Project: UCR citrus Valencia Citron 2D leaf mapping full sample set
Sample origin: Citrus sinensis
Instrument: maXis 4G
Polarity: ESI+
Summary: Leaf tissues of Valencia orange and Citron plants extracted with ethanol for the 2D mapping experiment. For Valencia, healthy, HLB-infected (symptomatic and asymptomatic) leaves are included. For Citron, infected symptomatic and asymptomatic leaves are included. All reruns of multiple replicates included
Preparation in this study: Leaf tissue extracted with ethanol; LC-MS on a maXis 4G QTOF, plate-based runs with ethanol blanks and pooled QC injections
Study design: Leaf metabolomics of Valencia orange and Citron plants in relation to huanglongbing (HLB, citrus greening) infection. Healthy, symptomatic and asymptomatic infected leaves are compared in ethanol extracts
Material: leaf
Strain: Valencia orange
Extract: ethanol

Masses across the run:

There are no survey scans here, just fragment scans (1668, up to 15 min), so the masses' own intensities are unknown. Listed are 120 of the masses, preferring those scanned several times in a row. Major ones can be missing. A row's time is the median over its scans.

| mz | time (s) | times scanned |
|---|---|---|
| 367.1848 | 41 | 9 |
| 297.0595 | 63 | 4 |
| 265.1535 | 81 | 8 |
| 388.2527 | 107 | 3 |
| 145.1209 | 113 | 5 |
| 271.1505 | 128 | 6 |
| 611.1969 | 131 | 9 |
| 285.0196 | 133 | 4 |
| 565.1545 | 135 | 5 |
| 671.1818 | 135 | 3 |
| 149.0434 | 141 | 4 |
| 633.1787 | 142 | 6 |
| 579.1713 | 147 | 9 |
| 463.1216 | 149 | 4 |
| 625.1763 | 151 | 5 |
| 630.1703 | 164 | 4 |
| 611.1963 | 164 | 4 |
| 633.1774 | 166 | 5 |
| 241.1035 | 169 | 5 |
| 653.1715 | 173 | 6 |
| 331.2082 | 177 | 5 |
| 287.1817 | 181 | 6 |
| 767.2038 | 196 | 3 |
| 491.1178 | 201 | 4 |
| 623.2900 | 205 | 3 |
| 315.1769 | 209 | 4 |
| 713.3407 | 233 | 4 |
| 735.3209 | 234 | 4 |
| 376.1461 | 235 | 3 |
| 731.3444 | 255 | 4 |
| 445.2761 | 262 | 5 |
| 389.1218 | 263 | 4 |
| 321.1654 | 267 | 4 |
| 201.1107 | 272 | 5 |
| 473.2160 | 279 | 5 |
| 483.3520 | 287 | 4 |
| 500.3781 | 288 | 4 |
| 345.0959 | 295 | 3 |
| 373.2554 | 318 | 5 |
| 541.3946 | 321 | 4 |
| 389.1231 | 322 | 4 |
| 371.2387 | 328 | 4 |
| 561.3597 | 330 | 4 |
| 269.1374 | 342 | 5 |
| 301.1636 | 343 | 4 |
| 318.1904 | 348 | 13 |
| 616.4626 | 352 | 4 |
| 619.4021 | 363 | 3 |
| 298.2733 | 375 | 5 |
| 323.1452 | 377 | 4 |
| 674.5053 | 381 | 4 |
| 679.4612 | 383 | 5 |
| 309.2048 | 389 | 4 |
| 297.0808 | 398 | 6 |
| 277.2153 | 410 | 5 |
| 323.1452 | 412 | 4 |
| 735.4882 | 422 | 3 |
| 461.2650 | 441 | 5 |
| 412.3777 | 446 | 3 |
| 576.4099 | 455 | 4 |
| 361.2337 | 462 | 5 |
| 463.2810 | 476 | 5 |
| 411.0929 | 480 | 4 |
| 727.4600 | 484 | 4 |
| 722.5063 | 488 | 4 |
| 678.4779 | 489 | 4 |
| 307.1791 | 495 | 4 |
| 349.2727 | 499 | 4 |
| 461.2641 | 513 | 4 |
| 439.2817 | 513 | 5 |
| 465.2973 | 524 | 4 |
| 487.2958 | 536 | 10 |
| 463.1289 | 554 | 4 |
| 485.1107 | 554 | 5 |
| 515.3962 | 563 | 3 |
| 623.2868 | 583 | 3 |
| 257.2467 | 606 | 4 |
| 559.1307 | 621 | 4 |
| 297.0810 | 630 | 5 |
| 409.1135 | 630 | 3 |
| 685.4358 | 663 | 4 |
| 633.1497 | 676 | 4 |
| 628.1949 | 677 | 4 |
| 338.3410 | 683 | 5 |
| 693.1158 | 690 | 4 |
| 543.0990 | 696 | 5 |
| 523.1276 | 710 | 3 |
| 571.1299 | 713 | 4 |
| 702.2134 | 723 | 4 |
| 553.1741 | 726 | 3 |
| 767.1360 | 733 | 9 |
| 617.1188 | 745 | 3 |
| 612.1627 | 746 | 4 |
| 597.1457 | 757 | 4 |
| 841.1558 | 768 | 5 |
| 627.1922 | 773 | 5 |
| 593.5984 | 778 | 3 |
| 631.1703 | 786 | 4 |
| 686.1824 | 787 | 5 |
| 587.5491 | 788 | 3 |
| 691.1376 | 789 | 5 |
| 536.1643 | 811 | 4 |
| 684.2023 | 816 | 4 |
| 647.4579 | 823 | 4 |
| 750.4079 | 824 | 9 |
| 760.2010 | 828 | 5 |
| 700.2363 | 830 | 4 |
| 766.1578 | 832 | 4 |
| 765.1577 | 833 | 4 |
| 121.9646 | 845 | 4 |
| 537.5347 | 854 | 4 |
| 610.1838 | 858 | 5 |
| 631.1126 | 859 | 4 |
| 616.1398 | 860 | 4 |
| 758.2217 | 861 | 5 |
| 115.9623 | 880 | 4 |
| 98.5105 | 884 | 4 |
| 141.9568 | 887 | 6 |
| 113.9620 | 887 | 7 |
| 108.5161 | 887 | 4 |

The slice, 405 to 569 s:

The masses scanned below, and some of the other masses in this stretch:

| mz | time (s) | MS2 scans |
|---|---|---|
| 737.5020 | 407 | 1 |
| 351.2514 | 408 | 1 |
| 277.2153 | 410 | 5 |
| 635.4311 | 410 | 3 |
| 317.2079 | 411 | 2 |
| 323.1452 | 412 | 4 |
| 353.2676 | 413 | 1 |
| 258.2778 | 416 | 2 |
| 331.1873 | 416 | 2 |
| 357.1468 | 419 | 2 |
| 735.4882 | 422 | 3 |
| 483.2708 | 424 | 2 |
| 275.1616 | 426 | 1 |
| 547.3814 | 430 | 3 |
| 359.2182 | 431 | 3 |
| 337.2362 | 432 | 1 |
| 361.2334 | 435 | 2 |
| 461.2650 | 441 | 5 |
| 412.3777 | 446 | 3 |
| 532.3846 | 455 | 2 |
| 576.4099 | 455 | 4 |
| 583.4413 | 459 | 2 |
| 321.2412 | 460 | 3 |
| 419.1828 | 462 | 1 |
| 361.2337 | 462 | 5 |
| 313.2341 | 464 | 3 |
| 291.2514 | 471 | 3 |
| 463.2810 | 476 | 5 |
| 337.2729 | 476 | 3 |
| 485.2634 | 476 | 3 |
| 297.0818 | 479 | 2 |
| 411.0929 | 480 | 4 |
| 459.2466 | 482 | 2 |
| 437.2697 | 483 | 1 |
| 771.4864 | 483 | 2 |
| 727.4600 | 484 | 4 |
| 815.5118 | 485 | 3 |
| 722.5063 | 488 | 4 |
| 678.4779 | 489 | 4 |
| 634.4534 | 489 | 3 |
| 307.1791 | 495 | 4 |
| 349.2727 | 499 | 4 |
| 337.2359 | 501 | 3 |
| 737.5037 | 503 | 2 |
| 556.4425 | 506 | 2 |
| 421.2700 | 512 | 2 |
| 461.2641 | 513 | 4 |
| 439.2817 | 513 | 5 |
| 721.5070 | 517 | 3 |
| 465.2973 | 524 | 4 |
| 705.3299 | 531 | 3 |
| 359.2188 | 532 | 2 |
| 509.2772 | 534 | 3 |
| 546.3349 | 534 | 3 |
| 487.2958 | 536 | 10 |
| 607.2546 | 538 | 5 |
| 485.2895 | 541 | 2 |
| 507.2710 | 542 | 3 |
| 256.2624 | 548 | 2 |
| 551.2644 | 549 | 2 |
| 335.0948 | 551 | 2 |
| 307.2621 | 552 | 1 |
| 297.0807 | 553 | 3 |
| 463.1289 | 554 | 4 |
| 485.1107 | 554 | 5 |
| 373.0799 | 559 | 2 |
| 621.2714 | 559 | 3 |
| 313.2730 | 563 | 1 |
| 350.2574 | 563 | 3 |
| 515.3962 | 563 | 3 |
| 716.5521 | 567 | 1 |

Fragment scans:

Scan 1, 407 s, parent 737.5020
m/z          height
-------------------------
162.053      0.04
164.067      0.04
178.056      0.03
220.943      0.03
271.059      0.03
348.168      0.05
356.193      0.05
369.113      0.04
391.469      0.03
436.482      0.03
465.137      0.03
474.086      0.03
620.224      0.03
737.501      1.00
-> Tentative composition C36H74NaO13+. This ion alone may not settle the call.

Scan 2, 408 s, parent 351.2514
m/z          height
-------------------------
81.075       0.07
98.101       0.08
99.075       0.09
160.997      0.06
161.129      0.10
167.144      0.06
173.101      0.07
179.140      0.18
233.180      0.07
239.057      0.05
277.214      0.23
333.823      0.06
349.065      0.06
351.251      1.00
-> Tentative composition C21H35O4+. This scan alone may not settle the call.

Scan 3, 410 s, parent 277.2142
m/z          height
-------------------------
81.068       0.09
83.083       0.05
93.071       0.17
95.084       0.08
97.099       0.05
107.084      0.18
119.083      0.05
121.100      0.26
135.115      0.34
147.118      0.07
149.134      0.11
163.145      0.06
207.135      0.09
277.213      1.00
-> Tentative composition C18H29O2+.

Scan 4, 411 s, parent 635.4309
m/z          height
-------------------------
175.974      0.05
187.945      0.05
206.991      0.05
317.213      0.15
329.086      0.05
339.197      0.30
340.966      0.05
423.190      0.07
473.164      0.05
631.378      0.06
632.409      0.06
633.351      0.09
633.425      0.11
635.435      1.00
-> Tentative composition C40H59O6+.

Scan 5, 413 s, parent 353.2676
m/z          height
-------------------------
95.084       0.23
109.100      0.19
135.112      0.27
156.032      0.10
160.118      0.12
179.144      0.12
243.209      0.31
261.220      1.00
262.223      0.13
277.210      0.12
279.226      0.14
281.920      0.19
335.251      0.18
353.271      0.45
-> Ion C21H37O4+, likely [M+H]+ of C21H36O4; structure open. Confidence 0.80.
Peak formulas, by exact mass:
  m/z 95.084 C7H11+
  m/z 109.100 C8H13+
  m/z 179.144 C12H19O+
  m/z 243.209 C18H27+
  m/z 261.220 C18H29O+ (loss of C3H8O3)
  m/z 353.271 C21H37O4+ (precursor)

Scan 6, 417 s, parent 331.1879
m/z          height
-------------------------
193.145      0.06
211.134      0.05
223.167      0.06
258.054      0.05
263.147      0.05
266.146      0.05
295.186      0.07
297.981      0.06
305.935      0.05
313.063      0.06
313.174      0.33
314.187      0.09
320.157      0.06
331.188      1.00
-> Tentative composition C18H28NaO4+.

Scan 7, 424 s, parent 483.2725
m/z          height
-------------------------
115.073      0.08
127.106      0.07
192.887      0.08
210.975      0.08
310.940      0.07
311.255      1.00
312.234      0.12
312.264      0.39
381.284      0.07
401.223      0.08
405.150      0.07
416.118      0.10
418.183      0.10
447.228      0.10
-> Ion C22H44O9P+, likely [M+H]+ of C22H43O9P; structure open. Confidence 0.92. Class: Glycerophospholipids. This scan alone may not settle the call.
Peak formulas, by exact mass:
  m/z 311.255 C19H35O3+

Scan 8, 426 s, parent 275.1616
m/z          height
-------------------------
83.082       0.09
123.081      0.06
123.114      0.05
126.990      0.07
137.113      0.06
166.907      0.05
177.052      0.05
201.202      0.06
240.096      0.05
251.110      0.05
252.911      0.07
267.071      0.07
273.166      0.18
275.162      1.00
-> The ion is C15H24NaO3+. This ion alone may not settle the call.

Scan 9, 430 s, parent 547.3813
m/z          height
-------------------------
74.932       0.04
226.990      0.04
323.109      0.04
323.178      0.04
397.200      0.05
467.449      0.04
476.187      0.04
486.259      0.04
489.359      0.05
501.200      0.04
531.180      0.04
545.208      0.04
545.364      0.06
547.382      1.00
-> Tentative composition C27H56NaO9+. This ion alone may not settle the call.

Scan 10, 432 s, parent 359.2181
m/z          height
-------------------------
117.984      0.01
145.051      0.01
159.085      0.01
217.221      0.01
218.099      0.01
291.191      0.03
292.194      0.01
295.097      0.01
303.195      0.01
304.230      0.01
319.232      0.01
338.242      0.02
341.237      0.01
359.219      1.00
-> Tentative composition C20H32NaO4+. This scan alone may not settle the call.

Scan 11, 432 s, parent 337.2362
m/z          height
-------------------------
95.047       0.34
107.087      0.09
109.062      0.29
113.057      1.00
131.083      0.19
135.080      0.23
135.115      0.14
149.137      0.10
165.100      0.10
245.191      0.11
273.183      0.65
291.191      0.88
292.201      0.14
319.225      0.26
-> The ion is C20H33O4+. This scan alone may not settle the call. Much of the strong signal is not assigned to this ion.

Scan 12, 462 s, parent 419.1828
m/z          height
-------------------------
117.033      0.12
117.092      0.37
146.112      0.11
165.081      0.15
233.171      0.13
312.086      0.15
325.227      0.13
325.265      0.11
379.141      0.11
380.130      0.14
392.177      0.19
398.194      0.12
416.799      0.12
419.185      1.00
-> Low-mass fragments fit 117.092 C6H13O2+.

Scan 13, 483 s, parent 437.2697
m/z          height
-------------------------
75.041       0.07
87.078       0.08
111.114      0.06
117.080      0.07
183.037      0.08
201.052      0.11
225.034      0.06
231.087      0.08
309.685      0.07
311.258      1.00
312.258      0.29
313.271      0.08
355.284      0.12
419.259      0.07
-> Ion C21H42O7P+, likely [M+H]+ of C21H41O7P; structure open. This scan alone may not settle the call. Confidence 0.79.
Peak formulas, by exact mass:
  m/z 201.052 C5H14O6P+
  m/z 311.258 C19H35O3+
  m/z 313.271 C19H37O3+
  m/z 355.284 C21H39O4+ (loss of H3O3P)
Chance of each structure for C21H41O7P [M+H]+:
  CCCCCCC=CCCCCCCCC(=O)OCC(O)COP(=O)(O)OCC (in silico) (14%)
  other (86%)

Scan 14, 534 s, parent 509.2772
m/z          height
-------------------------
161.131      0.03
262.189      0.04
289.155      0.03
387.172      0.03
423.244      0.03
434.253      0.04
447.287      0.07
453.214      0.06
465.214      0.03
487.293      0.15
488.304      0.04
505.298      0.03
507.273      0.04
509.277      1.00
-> Tentative composition C29H43NaO4P+. This ion alone may not settle the call.

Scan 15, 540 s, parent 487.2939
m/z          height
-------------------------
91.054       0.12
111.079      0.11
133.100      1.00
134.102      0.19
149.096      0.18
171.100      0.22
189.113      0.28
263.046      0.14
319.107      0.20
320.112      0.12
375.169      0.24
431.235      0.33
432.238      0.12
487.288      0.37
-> Ion C29H44O4P+, likely [M+H]+ of C29H43O4P; structure open. This scan alone may not settle the call. Confidence 0.73.
Peak formulas, by exact mass:
  m/z 91.054 C7H7+
  m/z 111.079 C7H11O+
  m/z 133.100 C10H13+
  m/z 149.096 C10H13O+
  m/z 319.107 C17H20O4P+
  m/z 375.169 C21H28O4P+
  m/z 431.235 C25H36O4P+ (loss of C4H8)
Chance of each structure for C29H43O4P [M+H]+:
  CC(C)(C)c1cc2c(c(C(C)(C)C)c1)OP(=O)(O)Oc1c(cc(C(C)(C)C)cc1C(C)(C)C)C2 (28%)
  other (72%)

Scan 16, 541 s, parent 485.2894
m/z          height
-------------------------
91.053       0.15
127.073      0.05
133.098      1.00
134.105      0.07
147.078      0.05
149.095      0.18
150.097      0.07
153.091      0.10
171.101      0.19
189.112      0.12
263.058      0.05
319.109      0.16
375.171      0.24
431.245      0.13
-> Tentative composition C29H41O6+. Much of the strong signal is not assigned to this ion.

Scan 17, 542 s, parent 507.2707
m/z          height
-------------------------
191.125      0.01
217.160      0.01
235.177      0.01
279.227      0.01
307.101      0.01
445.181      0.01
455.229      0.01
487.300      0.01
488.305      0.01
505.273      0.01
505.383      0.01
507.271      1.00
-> Tentative composition C29H40NaO6+. This ion alone may not settle the call.

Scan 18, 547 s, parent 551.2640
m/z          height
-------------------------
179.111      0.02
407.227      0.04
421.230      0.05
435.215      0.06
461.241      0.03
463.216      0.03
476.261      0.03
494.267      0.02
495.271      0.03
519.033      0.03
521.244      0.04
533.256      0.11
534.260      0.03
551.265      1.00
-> No confident match or formula.

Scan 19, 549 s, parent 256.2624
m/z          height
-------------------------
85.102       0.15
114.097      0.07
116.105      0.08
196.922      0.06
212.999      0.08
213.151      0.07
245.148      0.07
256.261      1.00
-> Tentative composition C16H34NO+.

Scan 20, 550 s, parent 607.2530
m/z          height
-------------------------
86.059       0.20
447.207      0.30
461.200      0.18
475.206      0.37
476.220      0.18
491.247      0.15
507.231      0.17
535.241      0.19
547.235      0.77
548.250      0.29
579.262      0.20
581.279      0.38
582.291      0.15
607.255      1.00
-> Tentative composition C35H35N4O6+. This scan alone may not settle the call. Confidence 0.61.
Peak formulas, by exact mass:
  m/z 86.059 C4H8NO+
  m/z 447.207 C30H27N2O2+
  m/z 461.200 C34H25N2+
  m/z 475.206 C29H31O6+
  m/z 547.235 C33H31N4O4+ (loss of C2H4O2)
  m/z 548.250 C34H34N3O4+ (loss of CHNO2)
  m/z 579.262 C34H35N4O5+ (loss of CO)
  m/z 607.255 C35H35N4O6+ (precursor)

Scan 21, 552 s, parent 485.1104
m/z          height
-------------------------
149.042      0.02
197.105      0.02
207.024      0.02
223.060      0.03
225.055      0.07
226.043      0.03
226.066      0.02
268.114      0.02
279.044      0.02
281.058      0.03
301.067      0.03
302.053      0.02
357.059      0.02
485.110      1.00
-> Likely siloxane background ion. Confidence 0.79.

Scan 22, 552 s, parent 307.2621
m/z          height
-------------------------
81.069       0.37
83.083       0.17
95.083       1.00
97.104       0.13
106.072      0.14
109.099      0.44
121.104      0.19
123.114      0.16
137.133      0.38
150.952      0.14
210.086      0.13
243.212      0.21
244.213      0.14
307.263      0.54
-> The ion is C20H35O2+. Much of the strong signal is not assigned to this ion.

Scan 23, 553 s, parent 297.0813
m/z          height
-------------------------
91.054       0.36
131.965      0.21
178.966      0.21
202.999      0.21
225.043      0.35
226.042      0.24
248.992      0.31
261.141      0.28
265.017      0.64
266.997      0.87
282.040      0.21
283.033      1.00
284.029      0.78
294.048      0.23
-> Likely siloxane background ion. This scan alone may not settle the call. Confidence 0.93.

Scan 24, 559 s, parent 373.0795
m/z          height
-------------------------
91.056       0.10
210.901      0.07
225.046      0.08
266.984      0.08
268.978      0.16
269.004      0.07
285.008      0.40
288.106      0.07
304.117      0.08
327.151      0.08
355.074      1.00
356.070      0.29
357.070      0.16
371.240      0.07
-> Likely siloxane background ion. Confidence 0.95.

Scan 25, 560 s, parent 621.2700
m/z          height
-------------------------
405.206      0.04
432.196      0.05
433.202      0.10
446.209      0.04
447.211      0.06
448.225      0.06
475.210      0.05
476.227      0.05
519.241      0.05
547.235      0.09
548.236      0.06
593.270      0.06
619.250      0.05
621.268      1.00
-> Precursor loses CO to 593.270, C6H10O4 to 475.210.

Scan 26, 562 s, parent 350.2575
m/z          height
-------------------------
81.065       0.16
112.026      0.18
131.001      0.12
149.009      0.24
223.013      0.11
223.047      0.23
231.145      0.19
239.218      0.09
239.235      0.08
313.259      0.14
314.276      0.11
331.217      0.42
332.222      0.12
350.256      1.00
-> No annotation.

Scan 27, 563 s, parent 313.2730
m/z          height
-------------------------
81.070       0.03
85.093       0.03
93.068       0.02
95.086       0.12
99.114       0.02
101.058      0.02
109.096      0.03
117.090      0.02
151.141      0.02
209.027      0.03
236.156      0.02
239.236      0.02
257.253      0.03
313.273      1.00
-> Ion C19H37O3+, likely [M+H]+ of C19H36O3; structure open.

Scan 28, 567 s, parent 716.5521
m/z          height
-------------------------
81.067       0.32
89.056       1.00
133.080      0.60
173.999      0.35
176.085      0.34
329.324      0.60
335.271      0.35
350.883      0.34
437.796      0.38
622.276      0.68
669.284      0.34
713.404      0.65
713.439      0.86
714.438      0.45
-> Tentative composition C36H78NO12+. The call may need more than this one scan. Much of the strong signal is not assigned to this ion.

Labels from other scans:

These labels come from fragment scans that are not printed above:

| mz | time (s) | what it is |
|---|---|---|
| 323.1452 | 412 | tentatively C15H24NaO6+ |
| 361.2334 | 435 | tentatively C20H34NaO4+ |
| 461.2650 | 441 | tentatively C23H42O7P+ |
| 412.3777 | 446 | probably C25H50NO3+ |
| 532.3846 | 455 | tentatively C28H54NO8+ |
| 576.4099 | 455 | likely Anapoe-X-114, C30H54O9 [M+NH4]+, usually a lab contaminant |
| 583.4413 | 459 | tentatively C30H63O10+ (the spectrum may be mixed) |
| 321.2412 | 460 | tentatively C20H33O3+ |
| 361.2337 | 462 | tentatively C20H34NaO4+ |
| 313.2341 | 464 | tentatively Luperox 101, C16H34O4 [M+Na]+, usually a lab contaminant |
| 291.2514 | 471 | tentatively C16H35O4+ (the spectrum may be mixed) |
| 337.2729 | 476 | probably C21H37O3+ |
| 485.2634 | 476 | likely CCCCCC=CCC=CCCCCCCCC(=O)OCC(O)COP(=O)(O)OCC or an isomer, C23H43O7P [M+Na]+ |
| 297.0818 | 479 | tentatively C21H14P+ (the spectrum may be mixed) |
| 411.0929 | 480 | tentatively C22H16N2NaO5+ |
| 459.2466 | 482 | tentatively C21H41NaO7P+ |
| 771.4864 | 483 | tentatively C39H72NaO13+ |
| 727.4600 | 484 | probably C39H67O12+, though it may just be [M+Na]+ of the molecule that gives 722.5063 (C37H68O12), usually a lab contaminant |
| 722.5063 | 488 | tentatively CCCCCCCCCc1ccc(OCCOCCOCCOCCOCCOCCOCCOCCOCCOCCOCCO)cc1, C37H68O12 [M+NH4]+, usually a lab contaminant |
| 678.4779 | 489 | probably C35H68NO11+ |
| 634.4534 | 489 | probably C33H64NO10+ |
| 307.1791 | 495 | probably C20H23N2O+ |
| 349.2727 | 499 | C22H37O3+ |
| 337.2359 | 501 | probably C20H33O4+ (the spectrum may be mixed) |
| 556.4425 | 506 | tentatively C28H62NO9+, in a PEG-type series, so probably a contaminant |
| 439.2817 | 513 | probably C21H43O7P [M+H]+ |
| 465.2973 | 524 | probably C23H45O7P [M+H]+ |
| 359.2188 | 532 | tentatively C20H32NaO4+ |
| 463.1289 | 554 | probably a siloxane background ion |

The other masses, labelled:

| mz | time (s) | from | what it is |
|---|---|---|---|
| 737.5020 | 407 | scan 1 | tentatively C36H74NaO13+ |
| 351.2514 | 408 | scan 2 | tentatively C21H35O4+ |
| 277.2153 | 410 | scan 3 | tentatively C18H29O2+ |
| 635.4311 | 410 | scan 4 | tentatively C40H59O6+ |
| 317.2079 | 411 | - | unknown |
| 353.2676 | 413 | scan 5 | probably C21H36O4 [M+H]+ |
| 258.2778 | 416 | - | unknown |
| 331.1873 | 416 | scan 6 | tentatively C18H28NaO4+ |
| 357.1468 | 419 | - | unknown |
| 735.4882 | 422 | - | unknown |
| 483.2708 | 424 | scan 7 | probably C22H43O9P [M+H]+ |
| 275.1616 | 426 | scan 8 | probably C15H24NaO3+ |
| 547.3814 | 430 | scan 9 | tentatively C27H56NaO9+ |
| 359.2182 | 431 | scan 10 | tentatively C20H32NaO4+ |
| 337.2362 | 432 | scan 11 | probably C20H33O4+ (the spectrum may be mixed) |
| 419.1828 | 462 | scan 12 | unknown |
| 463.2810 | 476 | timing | probably [M+H]+ of the molecule that gives 485.2634 (likely CCCCCC=CCC=CCCCCCCCC(=O)OCC(O)COP(=O)(O)OCC or an isomer) |
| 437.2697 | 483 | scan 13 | probably C21H41O7P [M+H]+ |
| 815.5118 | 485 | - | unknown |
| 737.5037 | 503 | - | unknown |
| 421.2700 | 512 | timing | probably [M+H-H2O]+ of the molecule that gives 439.2817 (C21H43O7P) |
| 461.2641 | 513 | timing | probably [M+Na]+ of the molecule that gives 439.2817 (C21H43O7P) |
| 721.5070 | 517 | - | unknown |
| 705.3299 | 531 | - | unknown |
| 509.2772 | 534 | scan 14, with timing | probably [M+Na]+ of the molecule that gives 487.2958 (C29H43O4P) |
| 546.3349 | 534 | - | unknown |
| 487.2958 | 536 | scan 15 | probably C29H43O4P [M+H]+ |
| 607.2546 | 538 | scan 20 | tentatively C35H35N4O6+ |
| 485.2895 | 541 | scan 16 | tentatively C29H41O6+ (the spectrum may be mixed) |
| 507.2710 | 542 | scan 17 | tentatively C29H40NaO6+ |
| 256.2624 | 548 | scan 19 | tentatively C16H34NO+ |
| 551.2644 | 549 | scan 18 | unknown |
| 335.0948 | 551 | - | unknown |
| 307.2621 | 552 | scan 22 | probably C20H35O2+ (the spectrum may be mixed) |
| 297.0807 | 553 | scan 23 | probably a siloxane background ion |
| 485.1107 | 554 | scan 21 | probably a siloxane background ion |
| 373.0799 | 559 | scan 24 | probably a siloxane background ion |
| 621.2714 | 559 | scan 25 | unknown |
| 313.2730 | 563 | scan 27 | probably C19H36O3 [M+H]+ |
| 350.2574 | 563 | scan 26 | unknown |
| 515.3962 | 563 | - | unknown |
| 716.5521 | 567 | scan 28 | tentatively C36H78NO12+ (the spectrum may be mixed), in a PEG-type series, so probably a contaminant |

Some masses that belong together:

- At 476 s, 2 masses probably come from one molecule, likely CCCCCC=CCC=CCCCCCCCC(=O)OCC(O)COP(=O)(O)OCC or an isomer (C23H43O7P): 485.2634 [M+Na]+ and 463.2810 [M+H]+.
- At 513 s, 3 masses probably come from one molecule, C21H43O7P: 439.2817 [M+H]+, 461.2641 [M+Na]+ and 421.2700 [M+H-H2O]+.
- At 536 s, 2 masses probably come from one molecule, C29H43O4P: 487.2958 [M+H]+ and 509.2772 [M+Na]+.